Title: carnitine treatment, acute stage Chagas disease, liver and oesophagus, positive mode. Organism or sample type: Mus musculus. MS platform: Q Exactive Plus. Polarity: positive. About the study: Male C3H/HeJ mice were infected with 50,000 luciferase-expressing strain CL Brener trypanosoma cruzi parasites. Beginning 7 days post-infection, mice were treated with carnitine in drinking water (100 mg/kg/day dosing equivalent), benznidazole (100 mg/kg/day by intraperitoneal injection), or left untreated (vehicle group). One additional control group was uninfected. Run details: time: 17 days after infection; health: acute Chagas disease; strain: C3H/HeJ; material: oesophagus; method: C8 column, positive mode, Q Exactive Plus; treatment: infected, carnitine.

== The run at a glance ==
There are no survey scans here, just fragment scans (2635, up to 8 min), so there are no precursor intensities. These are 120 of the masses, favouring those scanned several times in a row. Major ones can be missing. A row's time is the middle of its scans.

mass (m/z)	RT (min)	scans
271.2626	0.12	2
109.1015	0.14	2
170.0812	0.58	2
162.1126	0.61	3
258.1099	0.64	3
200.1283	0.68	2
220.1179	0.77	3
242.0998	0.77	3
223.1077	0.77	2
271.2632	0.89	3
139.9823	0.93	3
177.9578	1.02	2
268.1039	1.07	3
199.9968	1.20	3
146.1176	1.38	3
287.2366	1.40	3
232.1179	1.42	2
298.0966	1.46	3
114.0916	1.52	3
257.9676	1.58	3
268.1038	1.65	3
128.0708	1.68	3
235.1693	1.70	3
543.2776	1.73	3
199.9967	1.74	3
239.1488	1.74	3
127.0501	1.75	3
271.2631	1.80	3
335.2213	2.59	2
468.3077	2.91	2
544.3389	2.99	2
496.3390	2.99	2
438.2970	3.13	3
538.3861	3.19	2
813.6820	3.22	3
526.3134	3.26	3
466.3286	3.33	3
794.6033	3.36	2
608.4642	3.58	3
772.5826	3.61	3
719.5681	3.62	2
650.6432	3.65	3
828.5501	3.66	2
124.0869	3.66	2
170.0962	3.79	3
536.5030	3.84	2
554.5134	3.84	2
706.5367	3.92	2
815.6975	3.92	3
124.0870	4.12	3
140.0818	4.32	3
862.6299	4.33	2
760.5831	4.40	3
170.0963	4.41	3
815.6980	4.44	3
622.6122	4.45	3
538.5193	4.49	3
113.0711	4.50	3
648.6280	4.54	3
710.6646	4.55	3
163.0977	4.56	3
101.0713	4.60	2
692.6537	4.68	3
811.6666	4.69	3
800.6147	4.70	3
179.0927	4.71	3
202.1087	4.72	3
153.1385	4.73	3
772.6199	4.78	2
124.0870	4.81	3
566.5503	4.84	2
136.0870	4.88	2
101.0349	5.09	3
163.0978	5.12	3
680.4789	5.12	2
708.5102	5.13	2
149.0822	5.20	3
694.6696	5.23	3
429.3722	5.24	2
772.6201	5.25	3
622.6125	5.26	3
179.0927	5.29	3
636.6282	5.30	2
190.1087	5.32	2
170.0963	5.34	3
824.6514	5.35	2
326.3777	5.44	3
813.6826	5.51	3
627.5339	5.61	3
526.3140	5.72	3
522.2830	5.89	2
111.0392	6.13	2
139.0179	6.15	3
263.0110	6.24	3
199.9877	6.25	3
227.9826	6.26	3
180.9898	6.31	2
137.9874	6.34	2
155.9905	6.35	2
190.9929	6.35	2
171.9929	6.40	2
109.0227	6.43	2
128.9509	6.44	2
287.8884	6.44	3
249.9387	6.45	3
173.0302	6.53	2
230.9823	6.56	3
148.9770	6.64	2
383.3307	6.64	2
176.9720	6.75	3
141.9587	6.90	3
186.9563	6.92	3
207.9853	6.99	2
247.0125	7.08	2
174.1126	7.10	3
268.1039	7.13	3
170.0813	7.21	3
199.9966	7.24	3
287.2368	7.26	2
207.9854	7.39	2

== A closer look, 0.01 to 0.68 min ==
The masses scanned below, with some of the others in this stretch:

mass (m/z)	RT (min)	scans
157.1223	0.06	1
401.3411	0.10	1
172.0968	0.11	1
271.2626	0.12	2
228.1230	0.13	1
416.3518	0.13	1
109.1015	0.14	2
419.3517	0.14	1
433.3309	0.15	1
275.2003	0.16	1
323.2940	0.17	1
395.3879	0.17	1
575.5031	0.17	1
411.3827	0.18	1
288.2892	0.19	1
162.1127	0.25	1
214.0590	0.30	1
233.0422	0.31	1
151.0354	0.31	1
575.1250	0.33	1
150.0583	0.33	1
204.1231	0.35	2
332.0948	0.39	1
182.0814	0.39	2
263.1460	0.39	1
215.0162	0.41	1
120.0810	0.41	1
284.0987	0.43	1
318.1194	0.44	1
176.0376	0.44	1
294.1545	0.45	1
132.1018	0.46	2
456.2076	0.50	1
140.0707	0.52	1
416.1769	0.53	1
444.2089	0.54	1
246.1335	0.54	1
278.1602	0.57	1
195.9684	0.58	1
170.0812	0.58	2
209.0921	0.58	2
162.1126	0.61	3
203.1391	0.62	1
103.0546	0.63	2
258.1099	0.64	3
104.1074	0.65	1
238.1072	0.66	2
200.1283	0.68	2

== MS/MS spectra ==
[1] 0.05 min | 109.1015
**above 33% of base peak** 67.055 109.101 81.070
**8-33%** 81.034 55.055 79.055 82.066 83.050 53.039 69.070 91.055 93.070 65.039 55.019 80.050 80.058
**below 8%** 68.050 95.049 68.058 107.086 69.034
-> Composition C8H13+; not identified further. May be an in-source fragment.
Peak formulas, by exact mass: 109.101 precursor; 93.070 C7H9+ (CH4 lost); 81.070 C6H9+ (C2H4 lost); 79.055 C6H7+ (C2H6 lost); 69.070 C5H9+ (C3H4 lost); 67.055 C5H7+ (C3H6 lost); 65.039 C5H5+ (C3H8 lost); 55.055 C4H7+ (C4H6 lost); 53.039 C4H5+ (C4H8 lost)

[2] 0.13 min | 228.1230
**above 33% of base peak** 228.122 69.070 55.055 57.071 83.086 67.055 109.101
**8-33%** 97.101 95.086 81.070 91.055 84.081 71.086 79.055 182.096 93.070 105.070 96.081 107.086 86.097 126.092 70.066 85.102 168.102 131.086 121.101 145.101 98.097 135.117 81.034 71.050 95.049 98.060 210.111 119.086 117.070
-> Composition C11H18NO4+; not identified further.
Peak formulas, by exact mass: 228.122 precursor; 168.102 C9H14NO2+ (C2H4O2 lost); 135.117 C10H15+ (CH3NO4 lost); 131.086 C10H11+; 121.101 C9H13+ (C2H5NO4 lost); 119.086 C9H11+ (C2H7NO4 lost); 117.070 C9H9+; 109.101 C8H13+ (C3H5NO4 lost); 107.086 C8H11+ (C3H7NO4 lost); 105.070 C8H9+ (C3H9NO4 lost); 97.101 C7H13+ (C4H5NO4 lost); 95.086 C7H11+ (C4H7NO4 lost); 95.049 C6H7O+ (C5H11NO3 lost); 93.070 C7H9+ (C4H9NO4 lost); 91.055 C7H7+ (C4H11NO4 lost); 85.102 C6H13+ (C5H5NO4 lost); 83.086 C6H11+ (C5H7NO4 lost); 81.070 C6H9+ (C5H9NO4 lost); 81.034 C5H5O+ (C6H13NO3 lost); 79.055 C6H7+ (C5H11NO4 lost); 71.086 C5H11+ (C6H7NO4 lost); 71.050 C4H7O+ (C7H11NO3 lost); 69.070 C5H9+ (C6H9NO4 lost); 67.055 C5H7+ (C6H11NO4 lost); 57.071 C4H9+ (C7H9NO4 lost); 55.055 C4H7+ (C7H11NO4 lost)

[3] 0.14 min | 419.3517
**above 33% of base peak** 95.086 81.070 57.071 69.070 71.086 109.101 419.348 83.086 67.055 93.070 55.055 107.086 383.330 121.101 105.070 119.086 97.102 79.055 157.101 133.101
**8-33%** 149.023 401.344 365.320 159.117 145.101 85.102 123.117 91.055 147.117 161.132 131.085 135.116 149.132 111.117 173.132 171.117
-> Level 3: C27H46O3 | [M+H]+ | cholestan-6-oxo-3,5-diol (LMST01010126) or isomer | CC(C)CCCC(C)C1CCC2C3CC(=O)C4(O)CC(O)CCC4(C)C3CCC12C. (Lipids and lipid-like molecules > Steroids and steroid derivatives).
Peak formulas, by exact mass: 419.348 precursor; 401.344 C27H45O2+ (H2O lost); 383.330 C27H43O+ (2 H2O lost); 365.320 C27H41+ (3 H2O lost); 173.132 C13H17+; 171.117 C13H15+; 161.132 C12H17+; 159.117 C12H15+; 157.101 C12H13+; 149.132 C11H17+; 147.117 C11H15+; 145.101 C11H13+; 135.116 C10H15+; 133.101 C10H13+; 131.085 C10H11+; 123.117 C9H15+; 121.101 C9H13+; 119.086 C9H11+; 111.117 C8H15+; 109.101 C8H13+; 107.086 C8H11+; 105.070 C8H9+; 97.102 C7H13+; 95.086 C7H11+; 93.070 C7H9+; 85.102 C6H13+; 83.086 C6H11+; 81.070 C6H9+; 71.086 C5H11+; 69.070 C5H9+; 57.071 C4H9+; 55.055 C4H7+

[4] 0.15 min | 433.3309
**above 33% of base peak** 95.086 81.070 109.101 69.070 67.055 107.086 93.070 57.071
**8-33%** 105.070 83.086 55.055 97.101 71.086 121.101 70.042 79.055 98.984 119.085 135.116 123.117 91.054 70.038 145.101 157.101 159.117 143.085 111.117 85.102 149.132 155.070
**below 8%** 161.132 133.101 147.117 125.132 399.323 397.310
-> Level 3: related to the [M+H]+ ion of Methyl Deoxycholate, COC(=O)CCC(C)C1CCC2C3CCC4CC(O)CCC4(C)C3CC(O)C12C, with +C2H2 (+26.0157 Da). (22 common, 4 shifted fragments) Likely C27H44O4, observed as [M+H]+. The formula is firmer than the structure.
Peak formulas, by exact mass: 159.117 C12H15+; 157.101 C12H13+; 149.132 C11H17+; 147.117 C11H15+; 145.101 C11H13+; 143.085 C11H11+; 135.116 C10H15+; 133.101 C10H13+; 123.117 C9H15+; 121.101 C9H13+; 119.085 C9H11+; 109.101 C8H13+; 107.086 C8H11+; 105.070 C8H9+; 95.086 C7H11+; 93.070 C7H9+; 91.054 C7H7+; 83.086 C6H11+; 81.070 C6H9+; 79.055 C6H7+; 69.070 C5H9+; 67.055 C5H7+; 57.071 C4H9+; 55.055 C4H7+

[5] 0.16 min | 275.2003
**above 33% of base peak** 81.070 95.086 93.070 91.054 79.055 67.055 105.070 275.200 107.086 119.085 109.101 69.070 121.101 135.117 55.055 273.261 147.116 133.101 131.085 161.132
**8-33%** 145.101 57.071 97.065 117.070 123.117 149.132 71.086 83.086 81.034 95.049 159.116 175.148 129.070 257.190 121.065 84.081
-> Level 4: C18H27O2+.
Peak formulas, by exact mass: 275.200 precursor; 257.190 C18H25O+ (H2O lost); 175.148 C13H19+ (C5H8O2 lost); 161.132 C12H17+ (C6H10O2 lost); 159.116 C12H15+ (C6H12O2 lost); 149.132 C11H17+ (C7H10O2 lost); 147.116 C11H15+ (C7H12O2 lost); 145.101 C11H13+ (C7H14O2 lost); 135.117 C10H15+ (C8H12O2 lost); 133.101 C10H13+ (C8H14O2 lost); 131.085 C10H11+ (C8H16O2 lost); 129.070 C10H9+ (C8H18O2 lost); 123.117 C9H15+ (C9H12O2 lost); 121.101 C9H13+ (C9H14O2 lost); 121.065 C8H9O+ (C10H18O lost); 119.085 C9H11+ (C9H16O2 lost); 117.070 C9H9+ (C9H18O2 lost); 109.101 C8H13+ (C10H14O2 lost); 107.086 C8H11+ (C10H16O2 lost); 105.070 C8H9+ (C10H18O2 lost); 97.065 C6H9O+ (C12H18O lost); 95.086 C7H11+ (C11H16O2 lost); 95.049 C6H7O+ (C12H20O lost); 93.070 C7H9+ (C11H18O2 lost); 91.054 C7H7+ (C11H20O2 lost); 83.086 C6H11+ (C12H16O2 lost); 81.070 C6H9+ (C12H18O2 lost); 81.034 C5H5O+ (C13H22O lost); 79.055 C6H7+ (C12H20O2 lost); 71.086 C5H11+; 69.070 C5H9+; 67.055 C5H7+; 57.071 C4H9+; 55.055 C4H7+

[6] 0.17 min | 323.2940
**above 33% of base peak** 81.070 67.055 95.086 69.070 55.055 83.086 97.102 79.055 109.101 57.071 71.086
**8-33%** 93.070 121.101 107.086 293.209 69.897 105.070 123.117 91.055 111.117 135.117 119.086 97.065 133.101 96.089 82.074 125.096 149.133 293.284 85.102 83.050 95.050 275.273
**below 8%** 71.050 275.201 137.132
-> Composition C21H39O2+; not identified further.
Peak formulas, by exact mass: 293.284 C20H37O+ (CH2O lost); 275.273 C20H35+ (CH4O2 lost); 149.133 C11H17+ (C10H22O2 lost); 137.132 C10H17+ (C11H22O2 lost); 135.117 C10H15+ (C11H24O2 lost); 133.101 C10H13+; 125.096 C8H13O+ (C13H26O lost); 123.117 C9H15+; 121.101 C9H13+; 119.086 C9H11+; 111.117 C8H15+; 109.101 C8H13+; 107.086 C8H11+; 105.070 C8H9+; 97.102 C7H13+; 97.065 C6H9O+; 95.086 C7H11+; 95.050 C6H7O+; 93.070 C7H9+; 91.055 C7H7+; 85.102 C6H13+; 83.086 C6H11+; 83.050 C5H7O+; 81.070 C6H9+; 79.055 C6H7+; 71.086 C5H11+; 71.050 C4H7O+; 69.070 C5H9+; 67.055 C5H7+; 57.071 C4H9+; 55.055 C4H7+

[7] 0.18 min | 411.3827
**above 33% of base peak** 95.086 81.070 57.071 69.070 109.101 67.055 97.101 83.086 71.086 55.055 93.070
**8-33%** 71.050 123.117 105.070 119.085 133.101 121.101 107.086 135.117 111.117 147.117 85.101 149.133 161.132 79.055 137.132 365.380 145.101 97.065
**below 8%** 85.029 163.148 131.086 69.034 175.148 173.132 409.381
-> Composition C26H51O3+; not identified further.
Peak formulas, by exact mass: 365.380 C25H49O+ (CH2O2 lost); 175.148 C13H19+; 173.132 C13H17+; 163.148 C12H19+; 161.132 C12H17+; 149.133 C11H17+; 147.117 C11H15+; 145.101 C11H13+; 135.117 C10H15+; 133.101 C10H13+; 131.086 C10H11+; 123.117 C9H15+; 121.101 C9H13+; 119.085 C9H11+; 111.117 C8H15+; 109.101 C8H13+; 107.086 C8H11+; 105.070 C8H9+; 97.101 C7H13+; 97.065 C6H9O+; 95.086 C7H11+; 93.070 C7H9+; 85.101 C6H13+; 85.029 C4H5O2+; 83.086 C6H11+; 81.070 C6H9+; 79.055 C6H7+; 71.086 C5H11+; 71.050 C4H7O+; 69.070 C5H9+; 69.034 C4H5O+; 67.055 C5H7+; 57.071 C4H9+; 55.055 C4H7+

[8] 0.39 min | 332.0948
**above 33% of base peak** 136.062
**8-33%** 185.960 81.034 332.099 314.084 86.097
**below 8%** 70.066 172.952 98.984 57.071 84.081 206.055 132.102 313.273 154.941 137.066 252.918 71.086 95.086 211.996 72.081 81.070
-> Composition C11H19NNaO9+; not identified further. This ion alone may not settle the call.
Peak formulas, by exact mass: 332.099 precursor; 314.084 C11H17NNaO8+ (H2O lost); 136.062 C4H10NO4+ (C7H9NaO5 lost); 132.102 C6H14NO2+ (C5H5NaO7 lost); 86.097 C5H12N+; 84.081 C5H10N+; 81.034 C5H5O+; 70.066 C4H8N+; 57.071 C4H9+

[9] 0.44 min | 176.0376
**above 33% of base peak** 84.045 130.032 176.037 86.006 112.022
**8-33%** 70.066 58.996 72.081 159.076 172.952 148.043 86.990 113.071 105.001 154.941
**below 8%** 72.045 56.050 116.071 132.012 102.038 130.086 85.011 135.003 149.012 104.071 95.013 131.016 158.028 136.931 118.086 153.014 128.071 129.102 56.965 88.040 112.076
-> Composition C6H10NO3S+; not identified further. Class: Carboxylic acids and derivatives.
Peak formulas, by exact mass: 176.037 precursor; 158.028 C6H8NO2S+ (H2O lost); 148.043 C5H10NO2S+ (CO lost); 132.012 C4H6NO2S+ (C2H4O lost); 131.016 C5H7O2S+ (CH3NO lost); 130.032 C5H8NOS+ (CH2O2 lost); 128.071 C6H10NO2+ (OS lost); 116.071 C5H10NO2+ (COS lost); 112.076 C6H10NO+ (O2S lost); 112.022 C5H6NS+ (CH2O2 + H2O lost); 105.001 C3H5O2S+ (C3H5NO lost); 104.071 C4H10NO2+ (C2OS lost); 102.038 C4H8NS+ (C2H2O3 lost); 95.013 C5H3O2+; 88.040 C3H6NO2+ (C3H4OS lost); 86.990 C3H3OS+ (C3H7NO2 lost); 86.006 C3H4NS+ (C3H6O3 lost); 85.011 C4H5S+ (C2H5NO3 lost); 84.045 C4H6NO+ (C2H4O2S lost); 72.081 C4H10N+ (C2O3S lost); 72.045 C3H6NO+ (C3H4O2S lost); 70.066 C4H8N+ (C2H2O3S lost); 58.996 C2H3S+ (C4H7NO3 lost); 56.050 C3H6N+ (C3H4O3S lost)

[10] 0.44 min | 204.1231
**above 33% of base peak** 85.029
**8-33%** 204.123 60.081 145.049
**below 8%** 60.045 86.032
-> Acetylcarnitine, C9H18NO4, [M]+, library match (level 2). SMILES CC(=O)OC(CC(=O)O)C[N+](C)(C)C Lipid shorthand: CAR 2:0. (Lipids and lipid-like molecules > Fatty Acyls).
Peak formulas, by exact mass: 204.123 precursor; 145.049 C6H9O4+ (*CC(CC(=O)O)OC(C)=O); 85.029 C4H5O2+ acylcarnitine marker; 60.081 C3H10N+ protonated trimethylamine

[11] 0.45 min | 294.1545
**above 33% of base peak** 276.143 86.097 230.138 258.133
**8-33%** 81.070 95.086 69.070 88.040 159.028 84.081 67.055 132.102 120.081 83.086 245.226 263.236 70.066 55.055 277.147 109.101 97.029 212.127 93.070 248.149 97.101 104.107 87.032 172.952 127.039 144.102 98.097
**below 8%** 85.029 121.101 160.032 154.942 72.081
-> C12H24NO7+; most likely C12H23NO7 as [M+H]+. No structure assigned.
Peak formulas, by exact mass: 276.143 C12H22NO6+ (H2O lost); 258.133 C12H20NO5+ (2 H2O lost); 248.149 C11H22NO5+ (CH2O2 lost); 230.138 C11H20NO4+ (CH2O2 + H2O lost); 212.127 C11H18NO3+; 144.102 C7H14NO2+ (C5H10O5 lost); 132.102 C6H14NO2+ (C6H10O5 lost); 127.039 C6H7O3+; 121.101 C9H13+; 120.081 C8H10N+; 109.101 C8H13+ (C4H11NO7 lost); 104.107 C5H14NO+ (C7H10O6 lost); 98.097 C6H12N+ (C6H12O7 lost); 97.101 C7H13+ (C5H11NO7 lost); 97.029 C5H5O2+; 95.086 C7H11+ (C5H13NO7 lost); 93.070 C7H9+; 88.040 C3H6NO2+; 86.097 C5H12N+; 85.029 C4H5O2+; 84.081 C5H10N+; 83.086 C6H11+; 81.070 C6H9+; 72.081 C4H10N+; 70.066 C4H8N+; 69.070 C5H9+; 67.055 C5H7+; 55.055 C4H7+

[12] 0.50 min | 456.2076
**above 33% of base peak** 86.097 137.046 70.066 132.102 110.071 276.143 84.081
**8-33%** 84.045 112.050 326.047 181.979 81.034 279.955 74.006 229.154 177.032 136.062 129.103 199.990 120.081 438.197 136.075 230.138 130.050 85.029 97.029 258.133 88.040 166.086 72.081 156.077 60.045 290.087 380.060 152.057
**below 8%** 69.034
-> C18H34NO12+; most likely C18H33NO12 as [M+H]+. No structure assigned. A better scan would help confirm this.
Chance of each structure for C18H33NO12 [M+H]+: 0.09 CC(C)CC(NCC1(O)OC(CO)C(OC2OC(CO)C(O)C(O)C2O)C1O)C(=O)O; 0.07 CC(C)CC(NCC1(O)OCC(O)C(OC2OC(CO)C(O)C(O)C2O)C1O)C(=O)O; 0.84 none of these
Peak formulas, by exact mass: 438.197 C18H32NO11+ (H2O lost); 326.047 C10H14O12+•; 258.133 C12H20NO5+ (C6H14O7 lost); 230.138 C11H20NO4+; 166.086 C9H12NO2+; 137.046 C4H9O5+; 136.075 C8H10NO+; 132.102 C6H14NO2+; 130.050 C5H8NO3+; 120.081 C8H10N+; 97.029 C5H5O2+; 88.040 C3H6NO2+; 86.097 C5H12N+; 85.029 C4H5O2+; 84.081 C5H10N+; 84.045 C4H6NO+; 81.034 C5H5O+; 72.081 C4H10N+; 70.066 C4H8N+; 69.034 C4H5O+; 60.045 C2H6NO+

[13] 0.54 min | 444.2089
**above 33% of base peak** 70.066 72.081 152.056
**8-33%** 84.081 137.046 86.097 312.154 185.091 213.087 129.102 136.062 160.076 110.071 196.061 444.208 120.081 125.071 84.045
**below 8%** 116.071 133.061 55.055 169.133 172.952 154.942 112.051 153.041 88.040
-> C18H30N5O8+; most likely C18H29N5O8 as [M+H]+. No structure assigned. Class: Polypeptides.
Chance of each structure for C18H29N5O8 [M+H]+: 0.18 CC(C)C(NC(=O)C1CCCN1C(=O)C(N)CC(=O)O)C(=O)NC(CC(N)=O)C(=O)O (in silico); 0.82 none of these
Peak formulas, by exact mass: 444.208 precursor; 213.087 C9H13N2O4+; 196.061 C9H10NO4+; 160.076 C10H10NO+; 153.041 C5H5N4O2+; 137.046 C5H5N4O+; 136.062 C5H6N5+; 133.061 C4H9N2O3+; 129.102 C6H13N2O+; 125.071 C6H9N2O+; 120.081 C8H10N+; 116.071 C5H10NO2+; 112.051 C4H6N3O+; 110.071 C5H8N3+; 86.097 C5H12N+; 84.081 C5H10N+; 84.045 C4H6NO+; 72.081 C4H10N+; 70.066 C4H8N+; 55.055 C4H7+

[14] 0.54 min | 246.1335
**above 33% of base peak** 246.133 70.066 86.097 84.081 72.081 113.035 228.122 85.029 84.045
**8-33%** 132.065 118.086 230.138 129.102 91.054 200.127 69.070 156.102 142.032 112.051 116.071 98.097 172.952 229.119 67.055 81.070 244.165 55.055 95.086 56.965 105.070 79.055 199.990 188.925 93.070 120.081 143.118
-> C11H20NO5+; most likely C11H19NO5 as [M+H]+. No structure assigned. Class: Carboxylic acids and derivatives.
Peak formulas, by exact mass: 246.133 precursor; 156.102 C8H14NO2+ (C3H6O3 lost); 132.065 C5H10NO3+ (C6H10O2 lost); 120.081 C8H10N+; 118.086 C5H12NO2+ (C6H8O3 lost); 116.071 C5H10NO2+ (C6H10O3 lost); 105.070 C8H9+; 98.097 C6H12N+ (C5H8O5 lost); 95.086 C7H11+ (C4H9NO5 lost); 93.070 C7H9+ (C4H11NO5 lost); 91.054 C7H7+; 86.097 C5H12N+ (C6H8O5 lost); 85.029 C4H5O2+ (C7H15NO3 lost); 84.081 C5H10N+ (C6H10O5 lost); 84.045 C4H6NO+ (C7H14O4 lost); 81.070 C6H9+ (C5H11NO5 lost); 79.055 C6H7+ (C5H13NO5 lost); 72.081 C4H10N+ (C7H10O5 lost); 70.066 C4H8N+ (C7H12O5 lost); 69.070 C5H9+ (C6H11NO5 lost); 67.055 C5H7+ (C6H13NO5 lost); 55.055 C4H7+ (C7H13NO5 lost)

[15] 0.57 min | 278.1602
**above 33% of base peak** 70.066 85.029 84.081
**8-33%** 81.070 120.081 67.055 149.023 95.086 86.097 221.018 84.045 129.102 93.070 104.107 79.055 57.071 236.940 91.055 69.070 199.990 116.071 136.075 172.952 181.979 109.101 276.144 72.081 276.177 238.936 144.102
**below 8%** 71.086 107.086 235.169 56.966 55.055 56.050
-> [M+H]+ of CAR 5:0;O2, C12H23NO6 (rule-based lipid annotation).
Peak formulas, by exact mass: 149.023 C8H5O3+; 144.102 C7H14NO2+ (C5H10O4 lost); 136.075 C8H10NO+; 120.081 C8H10N+; 116.071 C5H10NO2+ (C7H14O4 lost); 109.101 C8H13+ (C4H11NO6 lost); 107.086 C8H11+; 104.107 C5H14NO+ (C7H10O5 lost); 95.086 C7H11+ (C5H13NO6 lost); 93.070 C7H9+; 91.055 C7H7+; 86.097 C5H12N+ (C7H12O6 lost); 85.029 C4H5O2+ (C8H19NO4 lost); 84.081 C5H10N+ (C7H14O6 lost); 84.045 C4H6NO+ (C8H18O5 lost); 81.070 C6H9+ (C6H15NO6 lost); 79.055 C6H7+; 72.081 C4H10N+; 71.086 C5H11+; 70.066 C4H8N+; 69.070 C5H9+; 67.055 C5H7+; 57.071 C4H9+; 56.050 C3H6N+; 55.055 C4H7+

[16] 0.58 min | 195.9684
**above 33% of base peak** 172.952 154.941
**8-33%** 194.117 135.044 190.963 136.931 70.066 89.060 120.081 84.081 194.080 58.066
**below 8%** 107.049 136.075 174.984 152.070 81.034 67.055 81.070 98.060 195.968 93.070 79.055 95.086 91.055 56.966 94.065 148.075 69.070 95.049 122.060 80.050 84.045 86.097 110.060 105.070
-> Unknown.

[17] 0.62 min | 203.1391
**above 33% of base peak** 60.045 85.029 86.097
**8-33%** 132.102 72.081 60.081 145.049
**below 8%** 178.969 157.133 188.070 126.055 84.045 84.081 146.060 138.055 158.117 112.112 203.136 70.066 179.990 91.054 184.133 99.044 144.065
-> Composition C9H19N2O3+; not identified further.
Peak formulas, by exact mass: 158.117 C8H16NO2+ (CH3NO lost); 157.133 C8H17N2O+ (CH2O2 lost); 132.102 C6H14NO2+ (C3H5NO lost); 126.055 C6H8NO2+; 86.097 C5H12N+ (C4H7NO3 lost); 85.029 C4H5O2+ (C5H14N2O lost); 84.081 C5H10N+ (C4H9NO3 lost); 84.045 C4H6NO+ (C5H13NO2 lost); 72.081 C4H10N+ (C5H9NO3 lost); 60.081 C3H10N+ (C6H9NO3 lost); 60.045 C2H6NO+ (C7H13NO2 lost)

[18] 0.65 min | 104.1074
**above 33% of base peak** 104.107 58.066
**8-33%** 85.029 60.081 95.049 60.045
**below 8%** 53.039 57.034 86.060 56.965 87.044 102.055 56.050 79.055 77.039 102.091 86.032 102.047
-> Composition C5H14NO+; not identified further. Class: Organonitrogen compounds. May be an in-source fragment.
Peak formulas, by exact mass: 104.107 precursor; 60.081 C3H10N+ (C2H4O lost); 60.045 C2H6NO+ (C3H8 lost); 58.066 C3H8N+ (C2H6O lost); 57.034 C3H5O+; 56.050 C3H6N+; 53.039 C4H5+

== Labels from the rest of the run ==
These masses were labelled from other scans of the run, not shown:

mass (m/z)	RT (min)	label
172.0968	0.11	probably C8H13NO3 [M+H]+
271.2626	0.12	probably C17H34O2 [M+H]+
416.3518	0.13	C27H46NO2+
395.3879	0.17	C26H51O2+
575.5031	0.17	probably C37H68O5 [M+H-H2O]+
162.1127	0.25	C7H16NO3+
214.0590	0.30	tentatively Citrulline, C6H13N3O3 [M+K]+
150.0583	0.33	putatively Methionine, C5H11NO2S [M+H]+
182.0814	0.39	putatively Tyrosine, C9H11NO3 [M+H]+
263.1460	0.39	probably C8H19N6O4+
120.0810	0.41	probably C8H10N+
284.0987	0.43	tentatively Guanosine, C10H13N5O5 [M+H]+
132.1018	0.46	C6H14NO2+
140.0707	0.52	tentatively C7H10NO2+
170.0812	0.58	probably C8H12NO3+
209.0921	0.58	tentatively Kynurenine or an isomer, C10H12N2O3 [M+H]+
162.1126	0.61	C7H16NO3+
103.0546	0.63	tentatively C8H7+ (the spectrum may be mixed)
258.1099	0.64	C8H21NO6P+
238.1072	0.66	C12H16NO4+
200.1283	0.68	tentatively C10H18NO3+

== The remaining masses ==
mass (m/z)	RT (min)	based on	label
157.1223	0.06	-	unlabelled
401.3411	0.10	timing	probably [M+H-H2O]+ of the molecule that gives 419.3517 (tentatively cholestan-6-oxo-3,5-diol (LMST01010126) or an isomer)
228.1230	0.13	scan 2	C11H18NO4+
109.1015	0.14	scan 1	C8H13+
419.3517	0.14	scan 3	tentatively cholestan-6-oxo-3,5-diol (LMST01010126) or an isomer, C27H46O3 [M+H]+
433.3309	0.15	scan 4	probably C27H44O4 [M+H]+
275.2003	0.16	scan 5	C18H27O2+
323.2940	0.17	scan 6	C21H39O2+
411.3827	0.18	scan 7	C26H51O3+
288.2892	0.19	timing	probably [M+NH4]+ of the molecule that gives 271.2626 (C17H34O2)
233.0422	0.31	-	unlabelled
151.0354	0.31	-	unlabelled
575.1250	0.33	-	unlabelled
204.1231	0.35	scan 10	putatively Acetylcarnitine, C9H18NO4 [M]+
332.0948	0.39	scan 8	probably C11H19NNaO9+
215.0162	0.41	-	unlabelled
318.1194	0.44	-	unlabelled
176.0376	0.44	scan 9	C6H10NO3S+
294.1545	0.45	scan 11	probably C12H23NO7 [M+H]+
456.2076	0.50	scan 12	probably C18H33NO12 [M+H]+
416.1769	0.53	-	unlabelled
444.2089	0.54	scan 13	probably C18H29N5O8 [M+H]+
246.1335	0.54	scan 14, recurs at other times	probably C11H19NO5 [M+H]+ (perhaps background, or a peak's tail)
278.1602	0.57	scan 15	CAR 5:0;O2, C12H23NO6 [M+H]+
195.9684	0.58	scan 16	unlabelled
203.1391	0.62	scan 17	C9H19N2O3+
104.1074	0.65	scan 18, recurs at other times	C5H14NO+ (perhaps background, or a peak's tail)

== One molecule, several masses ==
- At 0.12 min, 2 masses probably come from one molecule, C17H34O2: 271.2626 [M+H]+ and 288.2892 [M+NH4]+.
- At 0.14 min, 2 masses probably come from one molecule, tentatively cholestan-6-oxo-3,5-diol (LMST01010126) or an isomer (C27H46O3): 419.3517 [M+H]+ and 401.3411 [M+H-H2O]+.